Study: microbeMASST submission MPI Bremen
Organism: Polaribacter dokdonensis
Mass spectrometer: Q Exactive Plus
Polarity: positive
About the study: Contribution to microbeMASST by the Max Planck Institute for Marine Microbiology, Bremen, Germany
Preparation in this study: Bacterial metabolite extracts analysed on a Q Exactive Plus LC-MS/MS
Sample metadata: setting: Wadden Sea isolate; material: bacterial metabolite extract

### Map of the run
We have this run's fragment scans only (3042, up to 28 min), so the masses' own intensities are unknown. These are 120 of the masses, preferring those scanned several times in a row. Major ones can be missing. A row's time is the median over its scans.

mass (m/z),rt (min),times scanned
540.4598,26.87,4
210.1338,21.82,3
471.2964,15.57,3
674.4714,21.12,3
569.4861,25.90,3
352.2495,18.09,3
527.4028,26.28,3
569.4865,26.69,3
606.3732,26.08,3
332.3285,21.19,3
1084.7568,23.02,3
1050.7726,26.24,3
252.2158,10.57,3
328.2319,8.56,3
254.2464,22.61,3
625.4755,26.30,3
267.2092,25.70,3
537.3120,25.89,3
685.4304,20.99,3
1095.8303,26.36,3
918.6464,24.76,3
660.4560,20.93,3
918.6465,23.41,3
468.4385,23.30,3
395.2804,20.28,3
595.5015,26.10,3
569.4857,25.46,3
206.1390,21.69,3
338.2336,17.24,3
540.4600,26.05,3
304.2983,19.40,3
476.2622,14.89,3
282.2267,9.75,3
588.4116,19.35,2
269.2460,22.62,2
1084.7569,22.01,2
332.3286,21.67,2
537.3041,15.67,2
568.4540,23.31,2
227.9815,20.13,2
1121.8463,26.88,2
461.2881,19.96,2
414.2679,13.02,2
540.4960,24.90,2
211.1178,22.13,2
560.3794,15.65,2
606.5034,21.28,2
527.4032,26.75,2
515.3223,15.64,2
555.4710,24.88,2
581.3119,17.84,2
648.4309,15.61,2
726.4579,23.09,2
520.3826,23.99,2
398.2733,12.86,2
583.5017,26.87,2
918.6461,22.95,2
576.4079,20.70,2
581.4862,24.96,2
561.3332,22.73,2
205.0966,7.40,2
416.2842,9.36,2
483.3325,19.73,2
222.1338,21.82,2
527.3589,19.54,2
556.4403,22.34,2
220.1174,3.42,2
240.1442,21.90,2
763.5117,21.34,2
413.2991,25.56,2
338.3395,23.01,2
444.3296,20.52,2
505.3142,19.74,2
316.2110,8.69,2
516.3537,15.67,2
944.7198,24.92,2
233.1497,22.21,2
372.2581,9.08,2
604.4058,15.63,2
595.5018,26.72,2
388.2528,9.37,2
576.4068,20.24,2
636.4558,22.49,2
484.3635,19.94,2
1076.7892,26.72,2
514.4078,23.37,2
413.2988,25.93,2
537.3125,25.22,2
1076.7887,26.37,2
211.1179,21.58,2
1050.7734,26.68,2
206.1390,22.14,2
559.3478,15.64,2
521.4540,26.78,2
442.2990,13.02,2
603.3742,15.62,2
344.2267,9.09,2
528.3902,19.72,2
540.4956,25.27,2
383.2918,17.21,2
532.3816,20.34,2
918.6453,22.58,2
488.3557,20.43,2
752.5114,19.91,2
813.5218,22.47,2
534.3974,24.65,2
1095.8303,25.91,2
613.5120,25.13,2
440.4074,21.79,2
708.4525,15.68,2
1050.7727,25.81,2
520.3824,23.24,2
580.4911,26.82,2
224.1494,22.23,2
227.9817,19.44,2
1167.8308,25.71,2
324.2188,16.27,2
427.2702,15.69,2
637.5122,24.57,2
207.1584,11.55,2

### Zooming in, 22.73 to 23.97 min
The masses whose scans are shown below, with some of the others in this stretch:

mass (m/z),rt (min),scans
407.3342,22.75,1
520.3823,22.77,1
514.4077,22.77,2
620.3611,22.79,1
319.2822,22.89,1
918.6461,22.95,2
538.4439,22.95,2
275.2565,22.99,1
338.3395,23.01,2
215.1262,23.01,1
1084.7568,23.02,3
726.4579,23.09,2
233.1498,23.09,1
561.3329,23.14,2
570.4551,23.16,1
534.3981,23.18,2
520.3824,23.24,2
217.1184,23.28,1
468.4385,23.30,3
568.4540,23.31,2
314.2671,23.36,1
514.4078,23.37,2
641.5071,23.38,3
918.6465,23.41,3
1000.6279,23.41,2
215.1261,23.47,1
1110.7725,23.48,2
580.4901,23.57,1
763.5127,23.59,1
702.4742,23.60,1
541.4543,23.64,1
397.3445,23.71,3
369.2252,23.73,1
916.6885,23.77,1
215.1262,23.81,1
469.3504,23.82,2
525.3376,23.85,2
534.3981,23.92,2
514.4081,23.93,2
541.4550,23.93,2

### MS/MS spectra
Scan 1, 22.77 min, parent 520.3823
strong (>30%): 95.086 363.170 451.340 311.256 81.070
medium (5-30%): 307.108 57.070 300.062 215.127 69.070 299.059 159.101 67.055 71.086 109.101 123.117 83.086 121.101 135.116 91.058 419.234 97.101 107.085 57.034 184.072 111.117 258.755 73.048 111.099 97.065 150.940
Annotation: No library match. Formula: undetermined. Low-mass fragments fit 135.116 C10H15+, 123.117 C9H15+, 121.101 C9H13+, 111.117 C8H15+, 109.101 C8H13+, 107.085 C8H11+, 97.101 C7H13+, 97.065 C6H9O+, 95.086 C7H11+, 83.086 C6H11+, 81.070 C6H9+, 71.086 C5H11+, 69.070 C5H9+, 67.055 C5H7+, 57.070 C4H9+, 57.034 C3H5O+.

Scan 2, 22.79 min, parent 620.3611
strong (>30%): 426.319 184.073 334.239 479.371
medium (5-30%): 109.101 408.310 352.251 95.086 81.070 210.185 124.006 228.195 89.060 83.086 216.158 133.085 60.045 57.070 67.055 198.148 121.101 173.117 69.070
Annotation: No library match. Formula: undetermined. Low-mass fragments fit 133.085 C6H13O3+, 121.101 C9H13+, 109.101 C8H13+, 95.086 C7H11+, 89.060 C4H9O2+, 83.086 C6H11+, 81.070 C6H9+, 69.070 C5H9+, 67.055 C5H7+, 60.045 C2H6NO+, 57.070 C4H9+.

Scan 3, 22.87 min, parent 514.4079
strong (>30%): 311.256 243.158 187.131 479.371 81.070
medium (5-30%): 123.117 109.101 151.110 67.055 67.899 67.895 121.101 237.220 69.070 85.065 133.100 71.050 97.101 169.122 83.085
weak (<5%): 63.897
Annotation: Composition C29H56NO6+; not identified further.

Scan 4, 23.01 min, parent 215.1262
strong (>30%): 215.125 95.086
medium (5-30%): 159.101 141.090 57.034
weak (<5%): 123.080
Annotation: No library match. Tentative formulas, best first: C11H19O4+, score 0.80. The first would be C11H18O4 as [M+H]+. Under C11H19O4+: assigned ions: 159.101 C8H15O3+, 141.090 C8H13O2+, 123.080 C8H11O+, 95.086 C7H11+, 57.034 C3H5O+.

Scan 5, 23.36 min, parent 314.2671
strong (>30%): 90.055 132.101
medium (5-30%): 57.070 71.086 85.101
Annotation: C18H36NO3+; most likely C18H35NO3 as [M+H]+. No structure assigned.
Structure candidates for C18H35NO3 [M+H]+, most likely first: 2-(pentadecanoylamino)propanoic acid, CCCCCCCCCCCCCCC(=O)NC(C)C(=O)O: 21% | 2-(dodecanoylamino)-4-methylpentanoic acid, CCCCCCCCCCCC(=O)NC(CC(C)C)C(=O)O: 5% | other: 74%
Fragment ions: 132.101: C6H14NO2+ loss of C12H22O | 90.055: C3H8NO2+ | 85.101: C6H13+ | 71.086: C5H11+ | 57.070: C4H9+

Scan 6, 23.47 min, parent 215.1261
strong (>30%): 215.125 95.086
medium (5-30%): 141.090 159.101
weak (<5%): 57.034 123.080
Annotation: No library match. Tentative formulas, best first: C11H19O4+, score 0.50. The first would be C11H18O4 as [M+H]+. Under C11H19O4+: fragments: 159.101 C8H15O3+, 141.090 C8H13O2+, 123.080 C8H11O+, 95.086 C7H11+, 57.034 C3H5O+.

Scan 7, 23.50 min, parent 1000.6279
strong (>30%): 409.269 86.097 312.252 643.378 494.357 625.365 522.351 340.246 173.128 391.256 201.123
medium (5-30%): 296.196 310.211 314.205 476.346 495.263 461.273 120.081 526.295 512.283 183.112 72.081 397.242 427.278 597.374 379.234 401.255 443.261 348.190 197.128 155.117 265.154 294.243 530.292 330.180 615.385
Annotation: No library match. Formula: undetermined. Low-mass fragments fit 173.128 C8H17N2O2+, 120.081 C8H10N+, 86.097 C5H12N+, 72.081 C4H10N+. Commonly read as 120.081 (phenylalanine immonium), 86.097 (leucine or isoleucine immonium), though other structures fit.

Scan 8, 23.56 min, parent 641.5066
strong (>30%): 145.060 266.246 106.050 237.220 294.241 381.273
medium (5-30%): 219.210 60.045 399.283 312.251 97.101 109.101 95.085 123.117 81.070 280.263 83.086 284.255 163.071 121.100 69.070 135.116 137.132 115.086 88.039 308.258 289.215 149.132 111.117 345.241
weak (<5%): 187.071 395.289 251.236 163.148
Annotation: C36H69N2O7+; most likely C36H68N2O7 as [M+H]+. No structure assigned.
Structure candidates for C36H68N2O7 [M+H]+, most likely first: CC(C)CCCCCCCCCCCC(=O)OC(CCCCCCCCCCC(C)C)CC(=O)NCC(=O)NC(CO)C(=O)O: 10% | Topostin D (D640), CCCCCCCCCCCCCC(CC(=O)NCC(=O)NC(CO)C(=O)O)OC(=O)CCCCCCCCCCCC(C)C: 8% | other: 82%
Fragment ions: 395.289: C22H39N2O4+ | 381.273: C21H37N2O4+ | 345.241: C22H33O3+ | 308.258: C19H34NO2+ | 294.241: C18H32NO2+ | 289.215: C19H29O2+ | 280.263: C18H34NO+ | 266.246: C17H32NO+ | 251.236: C17H31O+ | 237.220: C16H29O+ | 219.210: C16H27+ | 187.071: C7H11N2O4+ | 163.148: C12H19+ | 163.071: C5H11N2O4+ | 149.132: C11H17+ | 145.060: C5H9N2O3+ | 137.132: C10H17+ | 135.116: C10H15+ | 123.117: C9H15+ | 121.100: C9H13+ | 115.086: C5H11N2O+ | 111.117: C8H15+ | 109.101: C8H13+ | 106.050: C3H8NO3+ | 97.101: C7H13+ | 95.085: C7H11+ | 88.039: C3H6NO2+ | 83.086: C6H11+ | 81.070: C6H9+ | 69.070: C5H9+ | 60.045: C2H6NO+

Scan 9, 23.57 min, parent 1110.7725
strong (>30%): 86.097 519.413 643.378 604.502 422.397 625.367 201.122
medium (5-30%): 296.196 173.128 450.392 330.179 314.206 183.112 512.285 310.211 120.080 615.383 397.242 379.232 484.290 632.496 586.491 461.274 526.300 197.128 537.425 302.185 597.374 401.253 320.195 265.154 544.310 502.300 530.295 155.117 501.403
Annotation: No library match. Formula: undetermined. Low-mass fragments fit 120.080 C8H10N+, 86.097 C5H12N+. Commonly read as 120.080 (phenylalanine immonium), 86.097 (leucine or isoleucine immonium), though other structures fit.

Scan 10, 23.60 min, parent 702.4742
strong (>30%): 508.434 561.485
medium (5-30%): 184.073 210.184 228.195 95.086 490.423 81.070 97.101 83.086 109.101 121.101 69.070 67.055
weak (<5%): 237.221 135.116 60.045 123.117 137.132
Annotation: Tentative composition C37H68NO11+.
Fragment ions: 561.485: C36H65O4+ loss of CH3NO7 | 508.434: C31H58NO4+ loss of C6H10O7 | 490.423: C31H56NO3+ | 237.221: C16H29O+ | 228.195: C13H26NO2+ | 210.184: C13H24NO+ | 137.132: C10H17+ | 135.116: C10H15+ | 123.117: C9H15+ | 121.101: C9H13+ | 109.101: C8H13+ | 97.101: C7H13+ | 95.086: C7H11+ | 83.086: C6H11+ | 81.070: C6H9+ | 69.070: C5H9+ | 67.055: C5H7+ | 60.045: C2H6NO+

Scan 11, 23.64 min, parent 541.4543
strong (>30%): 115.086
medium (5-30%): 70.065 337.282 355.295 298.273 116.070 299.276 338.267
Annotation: C31H61N2O5+; most likely C31H60N2O5 as [M+H]+. No structure assigned.
Fragment ions: 355.295: C20H39N2O3+ loss of C11H22O2 | 298.273: C18H36NO2+ | 116.070: C5H10NO2+ | 115.086: C5H11N2O+ | 70.065: C4H8N+

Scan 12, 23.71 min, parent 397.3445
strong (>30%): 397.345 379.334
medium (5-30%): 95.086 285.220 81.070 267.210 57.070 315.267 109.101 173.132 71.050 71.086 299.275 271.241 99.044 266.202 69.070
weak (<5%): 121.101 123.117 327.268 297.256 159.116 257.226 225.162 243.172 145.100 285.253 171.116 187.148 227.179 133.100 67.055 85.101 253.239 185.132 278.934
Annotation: Composition C28H45O+; not identified further. Class: Steroids and steroid derivatives.
Fragment ions: 397.345: C28H45O+ (precursor) | 327.268: C23H35O+ loss of C5H10 | 315.267: C22H35O+ loss of C6H10 | 285.220: C20H29O+ loss of C8H16 | 271.241: C20H31+ loss of C8H14O | 267.210: C20H27+ loss of C8H18O | 266.202: C20H26+• | 257.226: C19H29+ loss of C9H16O | 227.179: C17H23+ loss of C11H22O | 187.148: C14H19+ | 185.132: C14H17+ | 173.132: C13H17+ | 171.116: C13H15+ | 159.116: C12H15+ | 133.100: C10H13+ | 123.117: C9H15+ | 121.101: C9H13+ | 109.101: C8H13+ | 95.086: C7H11+ | 85.101: C6H13+ | 81.070: C6H9+ | 71.086: C5H11+ | 71.050: C4H7O+ | 69.070: C5H9+ | 67.055: C5H7+ | 57.070: C4H9+

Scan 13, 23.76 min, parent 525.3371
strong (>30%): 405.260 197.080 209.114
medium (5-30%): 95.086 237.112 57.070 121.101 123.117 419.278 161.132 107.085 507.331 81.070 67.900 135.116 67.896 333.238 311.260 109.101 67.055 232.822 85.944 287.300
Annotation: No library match. Formula: undetermined. Low-mass fragments fit 161.132 C12H17+, 135.116 C10H15+, 123.117 C9H15+, 121.101 C9H13+, 109.101 C8H13+, 107.085 C8H11+, 95.086 C7H11+, 81.070 C6H9+, 67.055 C5H7+, 57.070 C4H9+.

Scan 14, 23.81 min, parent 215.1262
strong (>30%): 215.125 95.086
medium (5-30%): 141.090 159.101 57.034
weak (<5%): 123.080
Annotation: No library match. Tentative formulas, best first: C11H19O4+, score 0.68. The first would be C11H18O4 as [M+H]+. Under C11H19O4+: fragment formulas: 159.101 C8H15O3+, 141.090 C8H13O2+, 123.080 C8H11O+, 95.086 C7H11+, 57.034 C3H5O+.

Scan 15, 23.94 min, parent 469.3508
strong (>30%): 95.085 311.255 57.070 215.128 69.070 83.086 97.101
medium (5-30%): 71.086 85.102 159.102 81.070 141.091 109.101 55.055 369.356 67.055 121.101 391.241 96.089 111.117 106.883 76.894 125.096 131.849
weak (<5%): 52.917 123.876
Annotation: Tentative composition C27H49O6+.
Fragment ions: 215.128: C11H19O4+ | 159.102: C8H15O3+ | 141.091: C8H13O2+ | 125.096: C8H13O+ | 121.101: C9H13+ | 111.117: C8H15+ | 109.101: C8H13+ | 97.101: C7H13+ | 95.085: C7H11+ | 85.102: C6H13+ | 83.086: C6H11+ | 81.070: C6H9+ | 71.086: C5H11+ | 69.070: C5H9+ | 67.055: C5H7+ | 57.070: C4H9+ | 55.055: C4H7+

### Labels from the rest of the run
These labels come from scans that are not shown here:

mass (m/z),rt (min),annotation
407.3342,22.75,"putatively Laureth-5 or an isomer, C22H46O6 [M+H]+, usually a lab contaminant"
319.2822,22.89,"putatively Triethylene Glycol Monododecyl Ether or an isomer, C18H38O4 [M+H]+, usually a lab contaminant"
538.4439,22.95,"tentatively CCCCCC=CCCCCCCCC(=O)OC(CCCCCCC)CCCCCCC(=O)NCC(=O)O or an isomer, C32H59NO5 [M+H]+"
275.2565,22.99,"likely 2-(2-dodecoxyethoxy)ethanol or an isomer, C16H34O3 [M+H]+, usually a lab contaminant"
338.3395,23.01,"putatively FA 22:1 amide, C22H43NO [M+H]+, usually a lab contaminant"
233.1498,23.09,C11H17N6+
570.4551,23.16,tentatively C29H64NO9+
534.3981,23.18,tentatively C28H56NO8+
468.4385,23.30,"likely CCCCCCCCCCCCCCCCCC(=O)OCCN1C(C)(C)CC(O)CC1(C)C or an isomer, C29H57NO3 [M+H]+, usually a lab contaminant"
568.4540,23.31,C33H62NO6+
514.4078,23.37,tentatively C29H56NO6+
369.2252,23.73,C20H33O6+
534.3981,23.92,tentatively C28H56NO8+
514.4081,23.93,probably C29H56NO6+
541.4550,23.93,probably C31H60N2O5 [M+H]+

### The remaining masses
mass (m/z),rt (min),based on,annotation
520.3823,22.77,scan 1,not assigned
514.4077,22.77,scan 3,probably C29H56NO6+
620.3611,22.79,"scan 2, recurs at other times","not assigned (perhaps background, or a peak's tail)"
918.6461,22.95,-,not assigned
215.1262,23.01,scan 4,not assigned
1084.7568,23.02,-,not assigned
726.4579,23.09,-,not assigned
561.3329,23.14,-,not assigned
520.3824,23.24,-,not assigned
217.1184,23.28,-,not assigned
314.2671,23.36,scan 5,probably C18H35NO3 [M+H]+
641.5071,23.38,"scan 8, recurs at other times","probably C36H68N2O7 [M+H]+ (perhaps background, or a peak's tail)"
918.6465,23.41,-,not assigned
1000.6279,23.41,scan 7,not assigned
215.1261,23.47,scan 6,not assigned
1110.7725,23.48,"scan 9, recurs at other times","not assigned (perhaps background, or a peak's tail)"
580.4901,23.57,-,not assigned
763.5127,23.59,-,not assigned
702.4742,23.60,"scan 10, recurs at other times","tentatively C37H68NO11+ (perhaps background, or a peak's tail)"
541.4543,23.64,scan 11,probably C31H60N2O5 [M+H]+
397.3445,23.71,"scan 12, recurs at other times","C28H45O+ (perhaps background, or a peak's tail)"
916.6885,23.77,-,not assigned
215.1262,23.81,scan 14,not assigned
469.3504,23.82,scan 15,tentatively C27H49O6+
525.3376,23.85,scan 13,not assigned